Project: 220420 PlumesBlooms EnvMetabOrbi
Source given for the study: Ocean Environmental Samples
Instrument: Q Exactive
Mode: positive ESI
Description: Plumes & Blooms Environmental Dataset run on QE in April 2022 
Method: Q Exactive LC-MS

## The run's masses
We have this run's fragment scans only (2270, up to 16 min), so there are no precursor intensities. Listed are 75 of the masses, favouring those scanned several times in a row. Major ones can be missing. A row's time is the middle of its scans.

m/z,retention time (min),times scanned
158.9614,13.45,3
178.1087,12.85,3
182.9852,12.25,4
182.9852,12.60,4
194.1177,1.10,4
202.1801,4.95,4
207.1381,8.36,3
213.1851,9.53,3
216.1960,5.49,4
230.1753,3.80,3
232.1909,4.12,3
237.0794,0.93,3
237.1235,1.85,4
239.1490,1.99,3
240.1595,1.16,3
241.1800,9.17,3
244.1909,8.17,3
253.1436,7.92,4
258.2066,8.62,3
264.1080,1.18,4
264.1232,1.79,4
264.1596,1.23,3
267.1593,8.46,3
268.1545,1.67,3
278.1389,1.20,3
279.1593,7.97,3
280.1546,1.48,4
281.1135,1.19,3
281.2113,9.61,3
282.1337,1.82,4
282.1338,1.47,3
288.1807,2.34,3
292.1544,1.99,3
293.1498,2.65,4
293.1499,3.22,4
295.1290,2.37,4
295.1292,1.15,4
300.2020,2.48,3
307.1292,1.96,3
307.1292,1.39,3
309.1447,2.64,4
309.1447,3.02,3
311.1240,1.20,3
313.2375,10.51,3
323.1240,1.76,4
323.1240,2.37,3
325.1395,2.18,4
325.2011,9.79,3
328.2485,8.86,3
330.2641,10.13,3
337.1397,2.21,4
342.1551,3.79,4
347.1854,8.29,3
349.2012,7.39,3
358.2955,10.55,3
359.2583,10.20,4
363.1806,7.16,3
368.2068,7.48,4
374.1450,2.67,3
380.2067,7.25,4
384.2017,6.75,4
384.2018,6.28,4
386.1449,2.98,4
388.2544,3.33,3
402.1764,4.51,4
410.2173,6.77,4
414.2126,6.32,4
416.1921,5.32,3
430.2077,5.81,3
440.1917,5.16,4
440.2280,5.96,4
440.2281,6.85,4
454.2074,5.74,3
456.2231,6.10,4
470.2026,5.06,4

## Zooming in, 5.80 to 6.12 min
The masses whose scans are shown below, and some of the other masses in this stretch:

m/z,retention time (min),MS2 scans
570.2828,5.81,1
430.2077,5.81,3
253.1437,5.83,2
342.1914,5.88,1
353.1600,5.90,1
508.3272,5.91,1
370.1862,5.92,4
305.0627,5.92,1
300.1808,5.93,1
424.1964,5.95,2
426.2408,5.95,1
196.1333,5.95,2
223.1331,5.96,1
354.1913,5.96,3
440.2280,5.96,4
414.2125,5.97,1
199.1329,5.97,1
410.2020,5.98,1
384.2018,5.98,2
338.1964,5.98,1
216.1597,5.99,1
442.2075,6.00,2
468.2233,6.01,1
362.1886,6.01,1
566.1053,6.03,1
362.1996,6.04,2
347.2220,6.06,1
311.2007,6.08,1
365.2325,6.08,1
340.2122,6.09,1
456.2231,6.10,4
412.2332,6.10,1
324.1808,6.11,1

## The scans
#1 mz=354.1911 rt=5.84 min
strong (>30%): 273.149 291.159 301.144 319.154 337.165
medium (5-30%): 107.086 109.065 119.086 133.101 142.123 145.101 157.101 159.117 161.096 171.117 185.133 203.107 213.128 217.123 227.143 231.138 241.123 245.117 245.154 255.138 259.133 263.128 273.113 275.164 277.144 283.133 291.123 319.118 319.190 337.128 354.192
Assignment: The ion is C18H28NO6+. Confidence 1.00.
Peak formulas, by exact mass: 107.086 C8H11+; 109.065 C7H9O+; 119.086 C9H11+; 157.101 C12H13+; 159.117 C12H15+; 161.096 C11H13O+; 171.117 C13H15+; 185.133 C14H17+; 203.107 C13H15O2+; 213.128 C15H17O+; 217.123 C14H17O2+; 227.143 C16H19O+; 231.138 C15H19O2+; 241.123 C16H17O2+; 245.117 C15H17O3+; 245.154 C16H21O2+; 255.138 C17H19O2+; 259.133 C16H19O3+; 263.128 C15H19O4+ loss of C3H9NO2; 273.113 C16H17O4+; 273.149 C17H21O3+; 275.164 C17H23O3+ loss of CH5NO3; 277.144 C16H21O4+ loss of C2H7NO2; 283.133 C18H19O3+; 291.123 C16H19O5+; 291.159 C17H23O4+ loss of CH5NO2; 301.144 C18H21O4+ loss of 2 H2O + NH3; 319.154 C18H23O5+ loss of H2O + NH3; 337.165 C18H25O6+ loss of NH3; 354.192 C18H28NO6+ precursor

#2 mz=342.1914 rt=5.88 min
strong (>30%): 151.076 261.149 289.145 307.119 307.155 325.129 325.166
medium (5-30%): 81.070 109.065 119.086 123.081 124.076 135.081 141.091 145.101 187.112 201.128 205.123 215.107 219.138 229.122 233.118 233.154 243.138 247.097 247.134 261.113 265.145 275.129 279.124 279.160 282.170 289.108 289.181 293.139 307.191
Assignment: The ion is C17H28NO6+. Confidence 1.00.
Peak formulas, by exact mass: 81.070 C6H9+; 109.065 C7H9O+; 119.086 C9H11+; 123.081 C8H11O+; 135.081 C9H11O+; 141.091 C8H13O2+; 151.076 C9H11O2+; 187.112 C13H15O+; 201.128 C14H17O+; 205.123 C13H17O2+; 215.107 C14H15O2+; 219.138 C14H19O2+; 229.122 C15H17O2+; 233.118 C14H17O3+; 233.154 C15H21O2+; 243.138 C16H19O2+; 247.097 C14H15O4+; 247.134 C15H19O3+; 261.149 C16H21O3+; 265.145 C15H21O4+ loss of C2H7NO2; 275.129 C16H19O4+; 279.124 C15H19O5+; 279.160 C16H23O4+ loss of CH5NO2; 282.170 C15H24NO4+ loss of C2H4O2; 289.145 C17H21O4+ loss of 2 H2O + NH3; 293.139 C16H21O5+; 307.155 C17H23O5+ loss of H2O + NH3; 325.166 C17H25O6+ loss of NH3

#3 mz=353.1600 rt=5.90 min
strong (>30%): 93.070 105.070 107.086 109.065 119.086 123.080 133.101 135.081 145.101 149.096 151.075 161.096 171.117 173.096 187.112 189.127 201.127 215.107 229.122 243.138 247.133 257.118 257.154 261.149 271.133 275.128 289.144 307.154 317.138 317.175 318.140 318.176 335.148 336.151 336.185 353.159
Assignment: The ion is C18H25O7+. Confidence 1.00.
Peak formulas, by exact mass: 93.070 C7H9+; 105.070 C8H9+; 107.086 C8H11+; 109.065 C7H9O+; 119.086 C9H11+; 123.080 C8H11O+; 135.081 C9H11O+; 149.096 C10H13O+; 151.075 C9H11O2+; 161.096 C11H13O+; 171.117 C13H15+; 173.096 C12H13O+; 187.112 C13H15O+; 189.127 C13H17O+; 201.127 C14H17O+; 215.107 C14H15O2+; 229.122 C15H17O2+; 243.138 C16H19O2+; 247.133 C15H19O3+; 257.118 C16H17O3+; 257.154 C17H21O2+ loss of CH4O5; 261.149 C16H21O3+ loss of C2H4O4; 271.133 C17H19O3+; 275.128 C16H19O4+ loss of C2H6O3; 289.144 C17H21O4+ loss of CH2O2 + H2O; 307.154 C17H23O5+ loss of CH2O2; 317.138 C18H21O5+ loss of 2 H2O; 335.148 C18H23O6+ loss of H2O; 353.159 C18H25O7+ precursor

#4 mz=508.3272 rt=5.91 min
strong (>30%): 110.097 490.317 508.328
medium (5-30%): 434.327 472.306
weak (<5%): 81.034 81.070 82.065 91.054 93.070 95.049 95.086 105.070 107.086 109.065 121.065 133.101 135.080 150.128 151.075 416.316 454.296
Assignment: The ion is C28H46NO7+. Confidence 1.00.
Peak formulas, by exact mass: 81.070 C6H9+; 93.070 C7H9+; 110.097 C7H12N+; 416.316 C26H42NO3+ loss of C2H4O4; 434.327 C26H44NO4+ loss of C2H2O3; 472.306 C28H42NO5+ loss of 2 H2O; 490.317 C28H44NO6+ loss of H2O; 508.328 C28H46NO7+ precursor

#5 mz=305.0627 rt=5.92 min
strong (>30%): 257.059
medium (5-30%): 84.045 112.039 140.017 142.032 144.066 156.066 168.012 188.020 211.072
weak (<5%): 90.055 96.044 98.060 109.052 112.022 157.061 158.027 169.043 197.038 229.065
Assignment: The ion is C11H17N2O4S2+. Confidence 0.91.
Peak formulas, by exact mass: 84.045 C4H6NO+; 112.039 C5H6NO2+; 140.017 C6H6NOS+; 142.032 C6H8NOS+; 144.066 C6H10NO3+; 156.066 C7H10NO3+; 168.012 C7H6NO2S+; 188.020 C7H10NOS2+; 211.072 C9H11N2O4+ loss of C2H6S2; 257.059 C10H13N2O4S+ loss of CH4S

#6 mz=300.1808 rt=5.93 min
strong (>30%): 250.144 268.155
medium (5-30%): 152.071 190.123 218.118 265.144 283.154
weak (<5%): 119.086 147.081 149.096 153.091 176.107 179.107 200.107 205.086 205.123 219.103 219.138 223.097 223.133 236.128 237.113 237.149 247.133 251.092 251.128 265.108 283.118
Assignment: The ion is C15H26NO5+. Confidence 1.00.
Peak formulas, by exact mass: 147.081 C10H11O+; 152.071 C8H10NO2+; 190.123 C12H16NO+; 218.118 C13H16NO2+; 247.133 C15H19O3+ loss of 2 H2O + NH3; 250.144 C14H20NO3+; 265.144 C15H21O4+ loss of H2O + NH3; 268.155 C14H22NO4+ loss of CH4O; 283.154 C15H23O5+ loss of NH3

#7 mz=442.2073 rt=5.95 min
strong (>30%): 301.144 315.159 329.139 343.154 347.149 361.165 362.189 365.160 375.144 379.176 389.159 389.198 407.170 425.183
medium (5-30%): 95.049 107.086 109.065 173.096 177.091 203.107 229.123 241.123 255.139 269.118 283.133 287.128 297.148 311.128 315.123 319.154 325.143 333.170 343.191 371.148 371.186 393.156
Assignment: Likely formula C21H28O9 ([M+NH4]+, ion C21H32NO9+). Confidence 0.96.
Peak formulas, by exact mass: 95.049 C6H7O+; 107.086 C8H11+; 109.065 C7H9O+; 173.096 C12H13O+; 177.091 C11H13O2+; 203.107 C13H15O2+; 229.123 C15H17O2+; 241.123 C16H17O2+; 283.133 C18H19O3+; 297.148 C19H21O3+; 301.144 C18H21O4+; 311.128 C19H19O4+; 315.123 C18H19O5+; 315.159 C19H23O4+; 319.154 C18H23O5+; 325.143 C20H21O4+; 329.139 C19H21O5+; 333.170 C19H25O5+; 343.154 C20H23O5+; 347.149 C19H23O6+; 361.165 C20H25O6+; 365.160 C19H25O7+ loss of C2H7NO2; 371.148 C21H23O6+; 375.144 C20H23O7+; 379.176 C20H27O7+ loss of CH5NO2; 389.159 C21H25O7+ loss of 2 H2O + NH3; 393.156 C20H25O8+; 407.170 C21H27O8+ loss of H2O + NH3

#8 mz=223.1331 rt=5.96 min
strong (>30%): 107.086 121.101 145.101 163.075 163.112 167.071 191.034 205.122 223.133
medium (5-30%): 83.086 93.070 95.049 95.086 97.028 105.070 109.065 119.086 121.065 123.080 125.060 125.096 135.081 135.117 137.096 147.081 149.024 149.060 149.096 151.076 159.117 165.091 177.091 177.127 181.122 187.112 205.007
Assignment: The ion is C13H19O3+. Confidence 1.00.
Peak formulas, by exact mass: 83.086 C6H11+; 93.070 C7H9+; 95.049 C6H7O+; 95.086 C7H11+; 97.028 C5H5O2+; 105.070 C8H9+; 107.086 C8H11+; 109.065 C7H9O+; 119.086 C9H11+; 121.065 C8H9O+; 123.080 C8H11O+; 125.060 C7H9O2+ loss of C6H10O; 125.096 C8H13O+ loss of C5H6O2; 135.081 C9H11O+ loss of C4H8O2; 135.117 C10H15+ loss of C3H4O3; 137.096 C9H13O+ loss of C4H6O2; 147.081 C10H11O+ loss of C3H8O2; 149.060 C9H9O2+ loss of C4H10O; 149.096 C10H13O+ loss of C3H6O2; 151.076 C9H11O2+ loss of C4H8O; 159.117 C12H15+ loss of CH2O2 + H2O; 163.075 C10H11O2+ loss of C3H8O; 163.112 C11H15O+ loss of C2H4O2; 165.091 C10H13O2+ loss of C3H6O; 167.071 C9H11O3+ loss of C4H8; 177.091 C11H13O2+ loss of C2H6O; 177.127 C12H17O+ loss of CH2O2; 181.122 C11H17O2+ loss of C2H2O; 187.112 C13H15O+ loss of 2 H2O; 205.122 C13H17O2+ loss of H2O; 223.133 C13H19O3+ precursor

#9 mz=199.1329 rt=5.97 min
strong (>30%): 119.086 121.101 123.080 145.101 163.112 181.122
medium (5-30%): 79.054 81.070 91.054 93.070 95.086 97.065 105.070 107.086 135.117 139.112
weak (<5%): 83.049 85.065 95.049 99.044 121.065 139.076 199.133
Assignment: Level 3: related to the [M+H-H2O]+ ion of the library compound, CC(C)(O)C1CC=C(CCO)C(O)C1, with +O (+15.9949 Da). Ion formula C11H19O3+. Treat the relationship as a lead only.
Peak formulas, by exact mass: 79.054 C6H7+; 81.070 C6H9+; 83.049 C5H7O+; 85.065 C5H9O+; 91.054 C7H7+; 93.070 C7H9+; 95.049 C6H7O+; 95.086 C7H11+; 97.065 C6H9O+; 99.044 C5H7O2+; 105.070 C8H9+; 107.086 C8H11+ loss of C3H8O3; 119.086 C9H11+; 121.065 C8H9O+; 123.080 C8H11O+ loss of C3H8O2; 135.117 C10H15+ loss of CH2O2 + H2O; 139.076 C8H11O2+ loss of C3H8O; 139.112 C9H15O+ loss of C2H4O2; 163.112 C11H15O+ loss of 2 H2O; 181.122 C11H17O2+ loss of H2O; 199.133 C11H19O3+ precursor

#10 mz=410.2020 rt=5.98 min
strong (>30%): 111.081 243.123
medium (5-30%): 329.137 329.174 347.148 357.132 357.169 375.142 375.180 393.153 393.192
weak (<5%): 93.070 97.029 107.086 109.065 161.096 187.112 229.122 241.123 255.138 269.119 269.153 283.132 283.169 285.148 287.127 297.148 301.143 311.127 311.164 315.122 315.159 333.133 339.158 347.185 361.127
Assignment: Likely formula C17H28O10 ([M+NH4]+, ion C17H32NO10+). Confidence 0.78.
Peak formulas, by exact mass: 97.029 C5H5O2+; 111.081 C7H11O+; 243.123 C12H19O5+

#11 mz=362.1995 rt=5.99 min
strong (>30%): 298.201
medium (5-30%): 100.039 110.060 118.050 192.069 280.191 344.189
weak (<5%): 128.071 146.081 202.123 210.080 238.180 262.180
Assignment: Ranked ion formulas (unconfirmed): C17H32NO5S+ 0.89. The first would be C17H31NO5S as [M+H]+. If C17H32NO5S+: assigned product ions: 344.189 C17H30NO4S+, 298.201 C16H28NO4+, 280.191 C16H26NO3+, 210.080 C7H16NO4S+, 192.069 C7H14NO3S+, 128.071 C6H10NO2+, 118.050 C4H8NO3+, 110.060 C6H8NO+, 100.039 C4H6NO2+.

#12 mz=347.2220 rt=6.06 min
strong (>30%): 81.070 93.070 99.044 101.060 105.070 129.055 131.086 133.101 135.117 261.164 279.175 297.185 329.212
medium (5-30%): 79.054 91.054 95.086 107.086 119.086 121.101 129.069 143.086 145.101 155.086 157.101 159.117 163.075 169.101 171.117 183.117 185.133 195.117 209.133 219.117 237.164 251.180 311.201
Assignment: The ion is C21H31O4+. Confidence 1.00.
Peak formulas, by exact mass: 79.054 C6H7+; 81.070 C6H9+; 91.054 C7H7+; 93.070 C7H9+; 95.086 C7H11+; 99.044 C5H7O2+; 101.060 C5H9O2+; 105.070 C8H9+; 107.086 C8H11+; 119.086 C9H11+; 129.055 C6H9O3+; 129.069 C10H9+; 131.086 C10H11+; 135.117 C10H15+; 143.086 C11H11+; 155.086 C12H11+; 157.101 C12H13+; 159.117 C12H15+; 163.075 C10H11O2+; 169.101 C13H13+; 171.117 C13H15+; 183.117 C14H15+; 185.133 C14H17+; 237.164 C18H21+; 251.180 C19H23+; 261.164 C20H21+; 279.175 C20H23O+; 297.185 C20H25O2+; 311.201 C21H27O2+ loss of 2 H2O; 329.212 C21H29O3+ loss of H2O

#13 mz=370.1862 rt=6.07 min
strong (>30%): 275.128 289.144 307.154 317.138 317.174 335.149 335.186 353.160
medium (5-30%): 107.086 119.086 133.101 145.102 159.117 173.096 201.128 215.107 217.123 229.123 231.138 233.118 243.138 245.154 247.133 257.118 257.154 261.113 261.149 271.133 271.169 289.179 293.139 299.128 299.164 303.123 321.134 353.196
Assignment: Likely formula C18H24O7 ([M+NH4]+, ion C18H28NO7+). Confidence 0.96.
Peak formulas, by exact mass: 107.086 C8H11+; 119.086 C9H11+; 159.117 C12H15+; 173.096 C12H13O+; 201.128 C14H17O+; 217.123 C14H17O2+; 229.123 C15H17O2+; 231.138 C15H19O2+; 233.118 C14H17O3+; 243.138 C16H19O2+; 245.154 C16H21O2+; 247.133 C15H19O3+; 257.118 C16H17O3+; 257.154 C17H21O2+; 261.113 C15H17O4+; 261.149 C16H21O3+; 271.133 C17H19O3+; 275.128 C16H19O4+; 289.144 C17H21O4+; 293.139 C16H21O5+ loss of C2H7NO2; 299.128 C18H19O4+; 303.123 C17H19O5+; 307.154 C17H23O5+ loss of CH5NO2; 317.138 C18H21O5+ loss of 2 H2O + NH3; 321.134 C17H21O6+; 335.149 C18H23O6+ loss of H2O + NH3; 353.160 C18H25O7+ loss of NH3

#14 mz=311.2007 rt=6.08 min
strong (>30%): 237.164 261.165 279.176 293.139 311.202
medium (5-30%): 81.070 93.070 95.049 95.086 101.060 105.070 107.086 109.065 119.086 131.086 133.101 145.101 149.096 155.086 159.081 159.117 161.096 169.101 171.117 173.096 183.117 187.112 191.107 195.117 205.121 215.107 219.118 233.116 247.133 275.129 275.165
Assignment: The ion is C21H27O2+. Confidence 1.00.
Peak formulas, by exact mass: 81.070 C6H9+; 93.070 C7H9+; 95.049 C6H7O+; 95.086 C7H11+; 101.060 C5H9O2+; 105.070 C8H9+; 107.086 C8H11+; 109.065 C7H9O+; 119.086 C9H11+; 131.086 C10H11+; 149.096 C10H13O+; 155.086 C12H11+; 159.081 C11H11O+; 159.117 C12H15+; 161.096 C11H13O+; 169.101 C13H13+; 171.117 C13H15+; 173.096 C12H13O+; 183.117 C14H15+; 187.112 C13H15O+; 191.107 C12H15O2+; 195.117 C15H15+; 215.107 C14H15O2+ loss of C7H12; 237.164 C18H21+ loss of C3H6O2; 261.165 C20H21+; 311.202 C21H27O2+ precursor

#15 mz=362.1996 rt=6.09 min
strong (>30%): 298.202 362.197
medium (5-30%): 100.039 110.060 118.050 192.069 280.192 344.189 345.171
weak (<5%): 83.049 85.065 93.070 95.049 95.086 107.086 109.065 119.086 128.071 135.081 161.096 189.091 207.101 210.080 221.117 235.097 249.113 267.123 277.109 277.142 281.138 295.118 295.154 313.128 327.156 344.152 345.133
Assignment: Level 4: C17H31NO5S | [M+H]+.
Peak formulas, by exact mass: 100.039 C4H6NO2+; 110.060 C6H8NO+; 118.050 C4H8NO3+; 128.071 C6H10NO2+; 192.069 C7H14NO3S+; 210.080 C7H16NO4S+; 280.192 C16H26NO3+; 298.202 C16H28NO4+ loss of CH4OS; 344.189 C17H30NO4S+ loss of H2O; 362.197 C17H32NO5S+ precursor

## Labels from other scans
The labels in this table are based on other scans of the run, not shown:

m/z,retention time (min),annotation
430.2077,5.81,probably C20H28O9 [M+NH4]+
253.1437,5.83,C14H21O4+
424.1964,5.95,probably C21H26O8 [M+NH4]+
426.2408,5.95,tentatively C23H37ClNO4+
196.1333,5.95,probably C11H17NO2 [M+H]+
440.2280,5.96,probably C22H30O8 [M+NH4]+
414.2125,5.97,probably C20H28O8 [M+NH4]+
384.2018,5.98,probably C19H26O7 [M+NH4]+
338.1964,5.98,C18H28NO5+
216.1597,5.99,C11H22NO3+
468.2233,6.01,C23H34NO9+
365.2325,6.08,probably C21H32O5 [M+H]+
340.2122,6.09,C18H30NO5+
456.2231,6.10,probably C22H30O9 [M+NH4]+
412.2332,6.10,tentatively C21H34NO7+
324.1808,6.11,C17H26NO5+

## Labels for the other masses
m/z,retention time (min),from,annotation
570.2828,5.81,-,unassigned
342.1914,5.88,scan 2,C17H28NO6+
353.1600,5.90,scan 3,C18H25O7+
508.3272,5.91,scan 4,C28H46NO7+
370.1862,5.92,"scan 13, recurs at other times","probably C18H24O7 [M+NH4]+ (perhaps background, or a peak's tail)"
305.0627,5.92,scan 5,C11H17N2O4S2+
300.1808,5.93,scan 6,C15H26NO5+
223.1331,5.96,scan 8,C13H19O3+
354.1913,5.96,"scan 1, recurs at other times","C18H28NO6+ (perhaps background, or a peak's tail)"
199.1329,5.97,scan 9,C11H19O3+
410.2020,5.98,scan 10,probably C17H28O10 [M+NH4]+
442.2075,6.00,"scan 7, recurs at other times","probably C21H28O9 [M+NH4]+ (perhaps background, or a peak's tail)"
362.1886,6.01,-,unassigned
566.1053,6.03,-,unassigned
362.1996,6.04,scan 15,probably C17H31NO5S [M+H]+
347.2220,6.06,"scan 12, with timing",probably [M+H-H2O]+ of the molecule that gives 365.2325 (C21H32O5)
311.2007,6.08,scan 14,C21H27O2+

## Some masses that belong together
- At 6.08 min, 2 masses probably come from one molecule, C21H32O5: 365.2325 [M+H]+ and 347.2220 [M+H-H2O]+.